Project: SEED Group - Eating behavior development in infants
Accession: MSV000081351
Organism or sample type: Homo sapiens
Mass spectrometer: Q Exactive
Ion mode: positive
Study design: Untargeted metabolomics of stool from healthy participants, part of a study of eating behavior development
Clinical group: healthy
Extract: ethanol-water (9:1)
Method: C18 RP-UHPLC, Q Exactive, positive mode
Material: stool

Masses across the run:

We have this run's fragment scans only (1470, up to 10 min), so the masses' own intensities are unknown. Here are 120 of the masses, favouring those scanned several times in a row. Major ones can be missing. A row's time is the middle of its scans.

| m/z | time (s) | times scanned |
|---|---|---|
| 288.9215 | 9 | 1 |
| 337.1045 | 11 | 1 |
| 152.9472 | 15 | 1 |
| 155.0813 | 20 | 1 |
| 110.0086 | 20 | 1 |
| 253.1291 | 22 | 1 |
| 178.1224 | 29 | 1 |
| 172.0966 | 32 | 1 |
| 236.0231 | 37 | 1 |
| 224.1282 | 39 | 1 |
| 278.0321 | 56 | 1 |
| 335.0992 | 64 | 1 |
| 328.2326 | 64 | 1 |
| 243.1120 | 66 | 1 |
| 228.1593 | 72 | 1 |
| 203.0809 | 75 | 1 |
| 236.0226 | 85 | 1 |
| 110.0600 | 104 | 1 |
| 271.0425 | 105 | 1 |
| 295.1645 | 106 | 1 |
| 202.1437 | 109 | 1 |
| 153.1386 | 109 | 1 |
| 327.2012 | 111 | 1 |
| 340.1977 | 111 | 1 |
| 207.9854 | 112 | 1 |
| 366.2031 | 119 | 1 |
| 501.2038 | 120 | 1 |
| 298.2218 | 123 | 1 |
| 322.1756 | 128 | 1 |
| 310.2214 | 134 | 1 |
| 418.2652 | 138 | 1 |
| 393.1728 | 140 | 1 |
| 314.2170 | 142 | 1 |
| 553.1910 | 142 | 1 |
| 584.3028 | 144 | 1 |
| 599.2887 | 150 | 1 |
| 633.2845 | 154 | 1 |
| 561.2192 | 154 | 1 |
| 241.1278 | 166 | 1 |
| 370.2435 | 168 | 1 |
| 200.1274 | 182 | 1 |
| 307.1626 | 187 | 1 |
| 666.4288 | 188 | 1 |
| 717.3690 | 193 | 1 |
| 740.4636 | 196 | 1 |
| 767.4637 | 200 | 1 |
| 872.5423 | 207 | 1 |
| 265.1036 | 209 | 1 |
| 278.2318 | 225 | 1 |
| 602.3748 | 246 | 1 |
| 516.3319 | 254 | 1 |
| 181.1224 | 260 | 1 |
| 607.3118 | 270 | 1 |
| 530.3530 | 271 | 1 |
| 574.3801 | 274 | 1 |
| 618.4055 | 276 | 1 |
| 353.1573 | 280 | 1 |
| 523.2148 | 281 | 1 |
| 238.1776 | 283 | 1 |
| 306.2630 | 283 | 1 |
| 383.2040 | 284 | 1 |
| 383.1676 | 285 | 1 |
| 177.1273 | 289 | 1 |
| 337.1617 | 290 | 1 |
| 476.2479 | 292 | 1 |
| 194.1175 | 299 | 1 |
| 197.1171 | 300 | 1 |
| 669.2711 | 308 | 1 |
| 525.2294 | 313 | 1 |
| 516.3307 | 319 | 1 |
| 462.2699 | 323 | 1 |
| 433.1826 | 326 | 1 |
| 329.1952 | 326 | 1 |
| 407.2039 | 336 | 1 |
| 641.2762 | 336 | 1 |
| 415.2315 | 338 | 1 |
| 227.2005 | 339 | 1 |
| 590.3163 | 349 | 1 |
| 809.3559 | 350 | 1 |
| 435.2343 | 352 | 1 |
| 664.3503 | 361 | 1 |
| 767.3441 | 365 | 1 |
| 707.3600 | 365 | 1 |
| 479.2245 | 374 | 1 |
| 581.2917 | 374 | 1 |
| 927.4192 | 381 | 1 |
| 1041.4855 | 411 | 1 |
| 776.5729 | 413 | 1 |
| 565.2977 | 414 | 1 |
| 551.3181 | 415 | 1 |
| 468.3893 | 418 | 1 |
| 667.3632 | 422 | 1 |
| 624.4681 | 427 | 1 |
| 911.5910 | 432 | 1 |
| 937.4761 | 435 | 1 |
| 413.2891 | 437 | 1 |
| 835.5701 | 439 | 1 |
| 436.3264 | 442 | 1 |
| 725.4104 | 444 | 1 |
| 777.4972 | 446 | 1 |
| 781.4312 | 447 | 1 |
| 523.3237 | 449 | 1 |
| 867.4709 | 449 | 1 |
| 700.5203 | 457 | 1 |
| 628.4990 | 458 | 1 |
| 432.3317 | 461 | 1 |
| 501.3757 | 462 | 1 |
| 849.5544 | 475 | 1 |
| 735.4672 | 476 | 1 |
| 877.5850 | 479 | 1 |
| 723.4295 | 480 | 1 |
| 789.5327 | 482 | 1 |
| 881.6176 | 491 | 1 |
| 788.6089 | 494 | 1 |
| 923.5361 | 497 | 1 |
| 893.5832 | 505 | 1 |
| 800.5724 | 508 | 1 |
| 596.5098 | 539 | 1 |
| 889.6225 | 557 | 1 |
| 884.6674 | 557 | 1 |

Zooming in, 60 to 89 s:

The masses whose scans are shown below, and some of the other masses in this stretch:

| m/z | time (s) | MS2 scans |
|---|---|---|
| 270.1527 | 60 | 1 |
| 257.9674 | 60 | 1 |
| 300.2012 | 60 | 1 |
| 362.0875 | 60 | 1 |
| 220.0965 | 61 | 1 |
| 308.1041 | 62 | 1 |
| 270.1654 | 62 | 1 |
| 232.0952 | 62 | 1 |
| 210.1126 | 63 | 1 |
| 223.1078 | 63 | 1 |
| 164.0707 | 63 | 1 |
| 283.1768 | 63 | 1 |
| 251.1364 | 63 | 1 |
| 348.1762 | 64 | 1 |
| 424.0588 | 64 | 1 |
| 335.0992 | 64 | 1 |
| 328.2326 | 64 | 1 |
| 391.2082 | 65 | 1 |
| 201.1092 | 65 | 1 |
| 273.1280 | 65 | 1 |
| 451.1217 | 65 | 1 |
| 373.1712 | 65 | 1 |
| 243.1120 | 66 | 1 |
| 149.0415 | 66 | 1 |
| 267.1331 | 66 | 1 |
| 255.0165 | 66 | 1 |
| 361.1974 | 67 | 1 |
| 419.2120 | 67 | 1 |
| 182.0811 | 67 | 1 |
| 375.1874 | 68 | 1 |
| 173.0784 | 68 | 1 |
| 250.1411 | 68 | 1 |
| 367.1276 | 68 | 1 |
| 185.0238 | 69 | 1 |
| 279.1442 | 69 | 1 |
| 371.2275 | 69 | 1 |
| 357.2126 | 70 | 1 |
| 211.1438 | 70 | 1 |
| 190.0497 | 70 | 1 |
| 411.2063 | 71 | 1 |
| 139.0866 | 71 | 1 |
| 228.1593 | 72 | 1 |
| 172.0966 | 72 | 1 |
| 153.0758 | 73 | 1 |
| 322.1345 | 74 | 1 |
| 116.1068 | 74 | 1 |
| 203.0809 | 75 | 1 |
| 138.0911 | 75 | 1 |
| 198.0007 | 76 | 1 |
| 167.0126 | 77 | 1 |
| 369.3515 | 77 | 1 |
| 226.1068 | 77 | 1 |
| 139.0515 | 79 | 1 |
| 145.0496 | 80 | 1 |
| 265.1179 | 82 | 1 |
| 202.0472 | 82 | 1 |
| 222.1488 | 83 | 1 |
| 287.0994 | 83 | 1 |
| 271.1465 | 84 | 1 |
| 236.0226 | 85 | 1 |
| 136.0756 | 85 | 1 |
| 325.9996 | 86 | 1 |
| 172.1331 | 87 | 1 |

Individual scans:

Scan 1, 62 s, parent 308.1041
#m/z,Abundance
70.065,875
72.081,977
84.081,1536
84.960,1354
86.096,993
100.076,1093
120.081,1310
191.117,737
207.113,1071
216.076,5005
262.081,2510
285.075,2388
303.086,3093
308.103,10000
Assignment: Fragments with one fitting formula: 120.081 C8H10N+, 100.076 C5H10NO+, 86.096 C5H12N+, 84.081 C5H10N+, 72.081 C4H10N+, 70.065 C4H8N+.

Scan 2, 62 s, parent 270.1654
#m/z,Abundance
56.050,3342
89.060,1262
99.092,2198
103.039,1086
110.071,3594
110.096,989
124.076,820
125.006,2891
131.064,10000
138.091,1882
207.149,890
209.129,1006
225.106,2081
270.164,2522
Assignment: Fragments with one fitting formula: 89.060 C4H9O2+, 56.050 C3H6N+.

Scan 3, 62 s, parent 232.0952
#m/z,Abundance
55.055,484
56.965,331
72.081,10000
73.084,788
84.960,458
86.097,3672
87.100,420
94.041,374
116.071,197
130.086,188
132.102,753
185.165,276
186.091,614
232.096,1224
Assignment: Ion formula C11H15NNaO3+; adduct and structure open. This ion alone may not settle the call.
Annotated peaks:
232.096 C11H15NNaO3+ (precursor)
86.097 C5H12N+
72.081 C4H10N+
55.055 C4H7+

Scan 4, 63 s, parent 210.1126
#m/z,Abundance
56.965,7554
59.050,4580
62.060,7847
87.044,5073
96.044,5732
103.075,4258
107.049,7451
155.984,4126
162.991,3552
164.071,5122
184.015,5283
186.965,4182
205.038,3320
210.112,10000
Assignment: Likely formula C11H15NO3 ([M+H]+, ion C11H16NO3+).
Annotated peaks:
210.112 C11H16NO3+ (precursor)
164.071 C9H10NO2+ (loss of C2H6O)
107.049 C7H7O+
103.075 C5H11O2+
96.044 C5H6NO+
87.044 C4H7O2+
62.060 C2H8NO+
59.050 C3H7O+
Candidates for C11H15NO3 [M+H]+, with the chance of each:
N-(2-hydroxyethyl)-3-(4-hydroxyphenyl)propanamide, O=C(CCc1ccc(O)cc1)NCCO 14%
not listed 86%

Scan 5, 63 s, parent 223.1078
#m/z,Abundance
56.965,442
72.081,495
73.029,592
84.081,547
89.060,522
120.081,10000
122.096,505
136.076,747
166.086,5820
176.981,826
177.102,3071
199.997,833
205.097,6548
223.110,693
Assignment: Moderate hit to Glycyl-L-phenylalanine, NCC(=O)NC(Cc1ccccc1)C(=O)O; C11H14N2O3 as [M+H]+. The formula is firmer than the structure. Class: Organic acids and derivatives > Carboxylic acids and derivatives.
Annotated peaks:
223.110 C11H15N2O3+ (precursor)
205.097 C11H13N2O2+ (loss of H2O)
177.102 C10H13N2O+ (loss of CH2O2)
166.086 C9H12NO2+ (loss of C2H3NO)
122.096 C8H12N+
120.081 C8H10N+
84.081 C5H10N+
72.081 C4H10N+

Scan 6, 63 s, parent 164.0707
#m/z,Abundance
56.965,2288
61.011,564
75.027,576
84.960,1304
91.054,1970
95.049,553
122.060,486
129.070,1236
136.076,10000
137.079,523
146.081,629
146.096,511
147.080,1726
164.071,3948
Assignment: Likely formula C9H9NO2 ([M+H]+, ion C9H10NO2+).
Annotated peaks:
164.071 C9H10NO2+ (precursor)
136.076 C8H10NO+ (loss of CO)
122.060 C7H8NO+ (loss of C2H2O)
95.049 C6H7O+ (loss of C3H3NO)
91.054 C7H7+ (loss of C2H3NO2)

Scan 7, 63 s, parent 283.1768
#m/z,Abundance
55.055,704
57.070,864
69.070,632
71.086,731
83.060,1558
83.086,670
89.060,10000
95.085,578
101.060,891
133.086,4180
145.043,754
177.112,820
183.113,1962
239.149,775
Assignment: [M+H]+ of C12H26O7; a weak lead is Hexaethylene glycol, OCCOCCOCCOCCOCCOCCO or something close to it. Class: Organooxygen compounds.
Annotated peaks:
239.149 C10H23O6+ (loss of C2H4O)
177.112 C8H17O4+
101.060 C5H9O2+
95.085 C7H11+
89.060 C4H9O2+
83.086 C6H11+
71.086 C5H11+
69.070 C5H9+
57.070 C4H9+
55.055 C4H7+
Candidates for C12H26O7 [M+H]+, with the chance of each:
Hexaethylene glycol, OCCOCCOCCOCCOCCOCCO 45%
not listed 55%

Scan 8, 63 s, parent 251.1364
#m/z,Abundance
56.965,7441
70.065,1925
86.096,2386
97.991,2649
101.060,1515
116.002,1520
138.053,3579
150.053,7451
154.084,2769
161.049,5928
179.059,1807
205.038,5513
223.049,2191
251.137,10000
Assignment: Likely formula C11H20N2O3 ([M+Na]+, ion C11H20N2NaO3+).

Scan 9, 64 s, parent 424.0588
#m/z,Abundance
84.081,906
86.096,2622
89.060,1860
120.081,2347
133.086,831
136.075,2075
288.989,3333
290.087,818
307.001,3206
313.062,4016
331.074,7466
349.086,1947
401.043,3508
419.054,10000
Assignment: Fragments with one fitting formula: 120.081 C8H10N+, 89.060 C4H9O2+, 86.096 C5H12N+, 84.081 C5H10N+.

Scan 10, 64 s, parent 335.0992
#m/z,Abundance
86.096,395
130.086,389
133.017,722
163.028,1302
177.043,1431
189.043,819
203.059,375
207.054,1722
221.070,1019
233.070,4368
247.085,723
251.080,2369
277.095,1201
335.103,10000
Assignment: Likely metal adduct ion.

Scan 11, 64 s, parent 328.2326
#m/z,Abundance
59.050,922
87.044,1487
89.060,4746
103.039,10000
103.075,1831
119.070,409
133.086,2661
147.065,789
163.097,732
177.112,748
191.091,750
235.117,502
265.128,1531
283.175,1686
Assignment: Likely formula C14H30O7 ([M+NH4]+, ion C14H34NO7+). Class: Organooxygen compounds.
Annotated peaks:
283.175 C12H27O7+ (loss of C2H7N)
177.112 C8H17O4+
163.097 C7H15O4+
147.065 C6H11O4+
119.070 C5H11O3+
103.075 C5H11O2+
103.039 C4H7O3+
89.060 C4H9O2+
87.044 C4H7O2+
59.050 C3H7O+

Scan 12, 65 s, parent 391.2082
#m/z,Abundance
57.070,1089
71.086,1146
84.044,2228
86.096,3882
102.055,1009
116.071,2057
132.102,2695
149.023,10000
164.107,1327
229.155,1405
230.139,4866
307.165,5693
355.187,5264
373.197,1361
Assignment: Likely formula C17H30N2O8 ([M+H]+, ion C17H31N2O8+). Class: Carboxylic acids and derivatives. A better scan would help confirm this.
Annotated peaks:
373.197 C17H29N2O7+ (loss of H2O)
355.187 C17H27N2O6+ (loss of 2 H2O)
307.165 C16H23N2O4+
230.139 C11H20NO4+
229.155 C11H21N2O3+
164.107 C10H14NO+
149.023 C8H5O3+
132.102 C6H14NO2+
116.071 C5H10NO2+
102.055 C4H8NO2+
86.096 C5H12N+
84.044 C4H6NO+
71.086 C5H11+
57.070 C4H9+
Candidates for C17H30N2O8 [M+H]+, with the chance of each:
CC(C)CC(NCC(=O)C(O)C(O)C(O)CO)C(=O)N1CCCC1C(=O)O (in silico) 12%
not listed 88%

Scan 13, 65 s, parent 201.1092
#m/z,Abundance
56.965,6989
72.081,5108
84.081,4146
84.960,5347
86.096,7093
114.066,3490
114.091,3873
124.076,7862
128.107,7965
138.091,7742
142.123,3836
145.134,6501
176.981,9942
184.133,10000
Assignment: Fragments with one fitting formula: 128.107 C7H14NO+, 124.076 C7H10NO+, 84.081 C5H10N+.

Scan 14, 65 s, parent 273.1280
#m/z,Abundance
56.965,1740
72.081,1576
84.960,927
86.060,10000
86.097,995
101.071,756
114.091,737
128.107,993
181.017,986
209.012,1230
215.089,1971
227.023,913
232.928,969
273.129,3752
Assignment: Fragments with one fitting formula: 114.091 C6H12NO+, 101.071 C4H9N2O+, 86.097 C5H12N+, 86.060 C4H8NO+, 72.081 C4H10N+.

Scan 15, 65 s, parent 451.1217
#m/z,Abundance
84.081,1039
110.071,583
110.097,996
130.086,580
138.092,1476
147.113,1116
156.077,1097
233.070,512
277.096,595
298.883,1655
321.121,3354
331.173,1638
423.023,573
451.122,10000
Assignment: Fragments with one fitting formula: 147.113 C6H15N2O2+, 138.092 C8H12NO+, 110.097 C7H12N+, 84.081 C5H10N+.

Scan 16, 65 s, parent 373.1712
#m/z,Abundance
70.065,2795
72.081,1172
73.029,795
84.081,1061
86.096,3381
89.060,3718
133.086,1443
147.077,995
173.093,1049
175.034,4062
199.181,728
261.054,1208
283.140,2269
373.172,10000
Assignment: Fragments with one fitting formula: 147.077 C5H11N2O3+, 89.060 C4H9O2+, 86.096 C5H12N+, 84.081 C5H10N+, 73.029 C3H5O2+, 72.081 C4H10N+, 70.065 C4H8N+. Tentative formulas, best first: C15H25N4O7+ 0.12.

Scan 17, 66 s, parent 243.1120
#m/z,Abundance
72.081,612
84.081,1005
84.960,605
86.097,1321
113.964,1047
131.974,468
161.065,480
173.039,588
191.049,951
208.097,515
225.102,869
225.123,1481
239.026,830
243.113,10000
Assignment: Precursor loses H2O to 225.102. Fragments with one fitting formula: 86.097 C5H12N+, 84.081 C5H10N+, 72.081 C4H10N+.

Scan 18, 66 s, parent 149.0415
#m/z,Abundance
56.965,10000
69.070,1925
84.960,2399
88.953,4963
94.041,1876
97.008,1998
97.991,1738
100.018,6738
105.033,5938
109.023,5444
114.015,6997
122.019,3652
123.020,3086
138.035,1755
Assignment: No annotation.

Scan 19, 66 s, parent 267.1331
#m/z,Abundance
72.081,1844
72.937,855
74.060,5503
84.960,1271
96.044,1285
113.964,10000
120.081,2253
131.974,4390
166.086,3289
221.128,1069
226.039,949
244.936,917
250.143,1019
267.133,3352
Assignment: Ion formula C13H19N2O4+; adduct and structure open.

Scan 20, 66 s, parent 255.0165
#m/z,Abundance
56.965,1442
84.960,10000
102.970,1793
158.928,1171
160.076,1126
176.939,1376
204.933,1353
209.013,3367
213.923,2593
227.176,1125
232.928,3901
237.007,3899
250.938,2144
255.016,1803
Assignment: Precursor loses H2O to 237.007.

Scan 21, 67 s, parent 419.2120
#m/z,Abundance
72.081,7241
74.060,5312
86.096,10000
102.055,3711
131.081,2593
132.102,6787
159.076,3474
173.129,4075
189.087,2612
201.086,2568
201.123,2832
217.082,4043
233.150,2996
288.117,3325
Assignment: Likely formula C17H30N4O8 ([M+H]+, ion C17H31N4O8+). Class: Polypeptides.
Annotated peaks:
233.150 C10H21N2O4+
217.082 C8H13N2O5+
201.123 C9H17N2O3+
201.086 C8H13N2O4+
189.087 C7H13N2O4+
173.129 C8H17N2O2+
159.076 C6H11N2O3+
132.102 C6H14NO2+
131.081 C5H11N2O2+
102.055 C4H8NO2+
86.096 C5H12N+
74.060 C3H8NO+
72.081 C4H10N+

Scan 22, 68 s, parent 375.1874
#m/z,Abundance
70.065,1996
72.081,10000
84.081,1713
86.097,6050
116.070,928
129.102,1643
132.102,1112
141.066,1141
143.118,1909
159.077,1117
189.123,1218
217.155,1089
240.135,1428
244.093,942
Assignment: Likely formula C15H26N4O7 ([M+H]+, ion C15H27N4O7+). Class: Polypeptides.
Annotated peaks:
244.093 C9H14N3O5+
240.135 C11H18N3O3+
217.155 C10H21N2O3+
189.123 C8H17N2O3+
159.077 C6H11N2O3+
143.118 C7H15N2O+
141.066 C6H9N2O2+
132.102 C6H14NO2+
129.102 C6H13N2O+
116.070 C5H10NO2+
86.097 C5H12N+
84.081 C5H10N+
72.081 C4H10N+
70.065 C4H8N+

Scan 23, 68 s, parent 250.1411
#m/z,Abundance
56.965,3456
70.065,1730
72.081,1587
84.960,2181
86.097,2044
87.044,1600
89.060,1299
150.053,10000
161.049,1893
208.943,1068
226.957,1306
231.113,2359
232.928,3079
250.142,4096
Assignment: Likely formula C12H21NO3 ([M+Na]+, ion C12H21NNaO3+). Class: Carboxylic acids and derivatives. This ion alone may not settle the call.
Annotated peaks:
250.142 C12H21NNaO3+ (precursor)
150.053 C6H9NNaO2+
87.044 C4H7O2+
86.097 C5H12N+
72.081 C4H10N+
70.065 C4H8N+

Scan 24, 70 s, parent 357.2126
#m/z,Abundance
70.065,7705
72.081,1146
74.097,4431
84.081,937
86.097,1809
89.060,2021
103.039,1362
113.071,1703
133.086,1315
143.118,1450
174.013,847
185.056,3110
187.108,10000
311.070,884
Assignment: Likely formula C16H28N4O5 ([M+H]+, ion C16H29N4O5+). Class: Polypeptides.
Annotated peaks:
187.108 C8H15N2O3+
185.056 C7H9N2O4+
143.118 C7H15N2O+
113.071 C5H9N2O+
103.039 C4H7O3+
89.060 C4H9O2+
86.097 C5H12N+
84.081 C5H10N+
74.097 C4H12N+
72.081 C4H10N+
70.065 C4H8N+

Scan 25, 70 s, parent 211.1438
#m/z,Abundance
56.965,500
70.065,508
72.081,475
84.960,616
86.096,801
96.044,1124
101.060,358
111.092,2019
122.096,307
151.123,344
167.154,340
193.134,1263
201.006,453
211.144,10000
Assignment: Likely formula C11H15NO2 ([M+NH4]+, ion C11H19N2O2+).
Annotated peaks:
211.144 C11H19N2O2+ (precursor)
193.134 C11H17N2O+ (loss of H2O)
167.154 C10H19N2+ (loss of CO2)
151.123 C9H15N2+ (loss of C2H4O2)
122.096 C8H12N+ (loss of C3H7NO2)
111.092 C6H11N2+
101.060 C5H9O2+
96.044 C5H6NO+
86.096 C5H12N+
72.081 C4H10N+
70.065 C4H8N+

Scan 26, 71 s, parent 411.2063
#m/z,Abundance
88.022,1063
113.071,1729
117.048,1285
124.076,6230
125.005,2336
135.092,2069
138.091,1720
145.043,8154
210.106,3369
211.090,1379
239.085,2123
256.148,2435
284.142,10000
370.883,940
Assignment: Fragments with one fitting formula: 138.091 C8H12NO+, 135.092 C8H11N2+, 124.076 C7H10NO+, 113.071 C5H9N2O+. Tentative formulas, best first: C19H31N4O4S+ 0.10.

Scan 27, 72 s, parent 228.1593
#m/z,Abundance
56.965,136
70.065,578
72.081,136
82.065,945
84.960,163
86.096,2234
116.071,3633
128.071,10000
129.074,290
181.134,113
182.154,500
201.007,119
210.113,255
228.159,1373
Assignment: Comes out with scan 23, and the two masses fit one molecule, C12H21NO3, as [M+Na]+ there and [M+H]+ here. That would make the ion C12H22NO3+.
Annotated peaks:
228.159 C12H22NO3+ (precursor)
182.154 C11H20NO+ (loss of CH2O2)
128.071 C6H10NO2+
116.071 C5H10NO2+
86.096 C5H12N+
82.065 C5H8N+
70.065 C4H8N+

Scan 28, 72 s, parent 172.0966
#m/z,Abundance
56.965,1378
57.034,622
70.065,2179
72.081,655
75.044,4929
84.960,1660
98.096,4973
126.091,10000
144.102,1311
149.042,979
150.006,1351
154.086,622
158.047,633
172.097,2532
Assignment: Likely formula C8H13NO3 ([M+H]+, ion C8H14NO3+). Class: Carboxylic acids and derivatives.
Annotated peaks:
172.097 C8H14NO3+ (precursor)
154.086 C8H12NO2+ (loss of H2O)
144.102 C7H14NO2+ (loss of CO)
126.091 C7H12NO+ (loss of CH2O2)
98.096 C6H12N+ (loss of C2H2O3)
75.044 C3H7O2+ (loss of C5H7NO)
72.081 C4H10N+
70.065 C4H8N+
57.034 C3H5O+

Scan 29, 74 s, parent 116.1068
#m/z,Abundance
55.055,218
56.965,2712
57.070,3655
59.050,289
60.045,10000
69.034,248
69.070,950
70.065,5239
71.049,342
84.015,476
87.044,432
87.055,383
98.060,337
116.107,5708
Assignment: Ion formula C6H14NO+; adduct and structure open. Class: Carboxylic acids and derivatives.
Annotated peaks:
116.107 C6H14NO+ (precursor)
70.065 C4H8N+ (loss of C2H6O)
69.070 C5H9+ (loss of CH5NO)
60.045 C2H6NO+ (loss of C4H8)
57.070 C4H9+ (loss of C2H5NO)

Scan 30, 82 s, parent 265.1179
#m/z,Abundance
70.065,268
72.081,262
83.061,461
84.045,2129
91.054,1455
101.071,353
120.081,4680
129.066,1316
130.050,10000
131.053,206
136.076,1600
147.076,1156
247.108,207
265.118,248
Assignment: C13H16N2O4, seen as [M+H]+. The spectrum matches Phenylacetylglutamine, c1ccccc1CC(O)=NC(CCC(=N)O)C(=O)O (MSI level 2). Belongs to Organic acids and derivatives / Carboxylic acids and derivatives.
Annotated peaks:
265.118 C13H17N2O4+ (precursor)
247.108 C13H15N2O3+ (loss of H2O)
147.076 C5H11N2O3+
136.076 C8H10NO+
130.050 C5H8NO3+
129.066 C5H9N2O2+
101.071 C4H9N2O+
91.054 C7H7+ benzyl/tropylium
84.045 C4H6NO+
83.061 C4H7N2+

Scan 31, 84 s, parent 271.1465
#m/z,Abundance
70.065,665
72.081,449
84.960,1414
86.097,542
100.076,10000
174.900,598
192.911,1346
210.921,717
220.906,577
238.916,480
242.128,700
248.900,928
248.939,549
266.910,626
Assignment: Fragments with one fitting formula: 86.097 C5H12N+, 70.065 C4H8N+.

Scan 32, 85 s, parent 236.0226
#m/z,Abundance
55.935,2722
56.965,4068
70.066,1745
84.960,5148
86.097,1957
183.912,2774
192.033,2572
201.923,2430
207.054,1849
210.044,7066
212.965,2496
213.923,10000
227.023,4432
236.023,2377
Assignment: Precursor loses CO2 to 192.033. Fragments with one fitting formula: 70.066 C4H8N+.

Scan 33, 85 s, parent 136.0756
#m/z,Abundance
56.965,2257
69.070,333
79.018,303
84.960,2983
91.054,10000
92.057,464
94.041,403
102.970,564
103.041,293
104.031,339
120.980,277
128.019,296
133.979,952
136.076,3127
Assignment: Ion formula C8H10NO+; adduct and structure open. Class: Benzene and substituted derivatives.
Annotated peaks:
136.076 C8H10NO+ (precursor)
91.054 C7H7+ (loss of CH3NO)

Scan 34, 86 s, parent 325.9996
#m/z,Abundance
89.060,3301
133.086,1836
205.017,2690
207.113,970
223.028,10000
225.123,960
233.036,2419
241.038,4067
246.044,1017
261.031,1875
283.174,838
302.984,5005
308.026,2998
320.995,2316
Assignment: Precursor loses SO3 to 246.044. Fragments with one fitting formula: 89.060 C4H9O2+.

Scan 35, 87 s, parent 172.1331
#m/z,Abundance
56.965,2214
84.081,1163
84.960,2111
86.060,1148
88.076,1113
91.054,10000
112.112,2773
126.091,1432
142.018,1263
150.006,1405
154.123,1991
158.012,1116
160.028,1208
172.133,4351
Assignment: Ion formula C9H18NO2+; adduct and structure open.
Annotated peaks:
172.133 C9H18NO2+ (precursor)
154.123 C9H16NO+ (loss of H2O)
126.091 C7H12NO+ (loss of C2H6O)
112.112 C7H14N+ (loss of C2H4O2)
91.054 C7H7+
88.076 C4H10NO+ (loss of C5H8O)
86.060 C4H8NO+ (loss of C5H10O)
84.081 C5H10N+ (loss of C4H8O2)

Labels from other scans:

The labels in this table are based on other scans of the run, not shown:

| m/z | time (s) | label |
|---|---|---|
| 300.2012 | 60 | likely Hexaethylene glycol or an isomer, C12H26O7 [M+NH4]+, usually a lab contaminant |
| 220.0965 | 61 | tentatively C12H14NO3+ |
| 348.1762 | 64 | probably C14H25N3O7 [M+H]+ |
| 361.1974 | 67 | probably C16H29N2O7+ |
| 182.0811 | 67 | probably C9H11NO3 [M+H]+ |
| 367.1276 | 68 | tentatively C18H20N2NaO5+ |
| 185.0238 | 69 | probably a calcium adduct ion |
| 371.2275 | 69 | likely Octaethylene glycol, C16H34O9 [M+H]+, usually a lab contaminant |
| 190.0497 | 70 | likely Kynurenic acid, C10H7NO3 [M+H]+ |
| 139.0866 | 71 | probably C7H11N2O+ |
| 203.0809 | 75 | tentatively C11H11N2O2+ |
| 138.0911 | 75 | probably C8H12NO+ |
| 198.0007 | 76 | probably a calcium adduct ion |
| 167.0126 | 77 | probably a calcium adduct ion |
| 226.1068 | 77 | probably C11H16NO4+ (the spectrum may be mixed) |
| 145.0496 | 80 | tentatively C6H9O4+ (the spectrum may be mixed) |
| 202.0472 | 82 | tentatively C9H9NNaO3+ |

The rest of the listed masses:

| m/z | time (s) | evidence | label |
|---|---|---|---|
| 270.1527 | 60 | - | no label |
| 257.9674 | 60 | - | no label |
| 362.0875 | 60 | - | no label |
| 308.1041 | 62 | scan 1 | no label |
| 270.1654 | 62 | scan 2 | no label |
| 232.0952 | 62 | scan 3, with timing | probably [M+Na]+ of the molecule that gives 210.1126 (C11H15NO3) |
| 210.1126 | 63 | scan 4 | probably C11H15NO3 [M+H]+ |
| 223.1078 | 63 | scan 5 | tentatively Glycyl-L-phenylalanine or an isomer, C11H14N2O3 [M+H]+ |
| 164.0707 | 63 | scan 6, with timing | probably [M+H-H2O]+ of the molecule that gives 182.0811 (C9H11NO3) |
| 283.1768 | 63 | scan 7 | tentatively Hexaethylene glycol or an isomer, C12H26O7 [M+H]+, usually a lab contaminant |
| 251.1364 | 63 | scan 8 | probably C11H20N2O3 [M+Na]+ |
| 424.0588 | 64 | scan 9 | no label |
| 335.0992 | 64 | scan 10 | probably a metal adduct ion |
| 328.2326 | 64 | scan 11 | probably C14H30O7 [M+NH4]+ |
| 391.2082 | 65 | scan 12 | probably C17H30N2O8 [M+H]+ |
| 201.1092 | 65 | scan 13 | no label |
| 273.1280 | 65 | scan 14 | no label |
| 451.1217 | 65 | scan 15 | no label |
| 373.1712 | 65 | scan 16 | no label |
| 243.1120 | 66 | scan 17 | no label |
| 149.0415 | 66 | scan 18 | no label |
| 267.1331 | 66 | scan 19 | probably C13H19N2O4+ |
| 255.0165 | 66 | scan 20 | no label |
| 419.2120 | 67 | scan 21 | probably C17H30N4O8 [M+H]+ |
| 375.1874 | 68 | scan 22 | probably C15H26N4O7 [M+H]+ |
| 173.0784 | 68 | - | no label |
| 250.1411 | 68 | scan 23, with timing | probably [M+Na]+ of the molecule that gives 228.1593 (C12H21NO3) |
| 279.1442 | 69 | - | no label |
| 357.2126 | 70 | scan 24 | probably C16H28N4O5 [M+H]+ |
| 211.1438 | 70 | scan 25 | probably C11H15NO2 [M+NH4]+ |
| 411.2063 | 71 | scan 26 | no label |
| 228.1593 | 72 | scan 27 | probably C12H21NO3 [M+H]+ |
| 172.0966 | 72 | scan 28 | probably C8H13NO3 [M+H]+ |
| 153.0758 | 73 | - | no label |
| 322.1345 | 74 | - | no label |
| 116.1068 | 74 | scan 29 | C6H14NO+ |
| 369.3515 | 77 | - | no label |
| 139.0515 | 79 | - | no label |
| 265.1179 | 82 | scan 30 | putatively Phenylacetylglutamine, C13H16N2O4 [M+H]+ |
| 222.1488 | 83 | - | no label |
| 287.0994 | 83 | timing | probably [M+Na]+ of the molecule that gives 265.1179 (putatively Phenylacetylglutamine) |
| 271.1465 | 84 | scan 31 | no label |
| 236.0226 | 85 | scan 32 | no label |
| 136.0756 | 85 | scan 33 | C8H10NO+ |
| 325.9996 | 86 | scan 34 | no label |
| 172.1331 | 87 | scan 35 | C9H18NO2+ |

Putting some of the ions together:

- At 63 s, 2 masses probably come from one molecule, C11H15NO3: 210.1126 [M+H]+ and 232.0952 [M+Na]+.
- At 67 s, 2 masses probably come from one molecule, C9H11NO3: 182.0811 [M+H]+ and 164.0707 [M+H-H2O]+.
- At 72 s, 2 masses probably come from one molecule, C12H21NO3: 228.1593 [M+H]+ and 250.1411 [M+Na]+.
- At 82 s, 2 masses probably come from one molecule, putatively Phenylacetylglutamine (C13H16N2O4): 265.1179 [M+H]+ and 287.0994 [M+Na]+.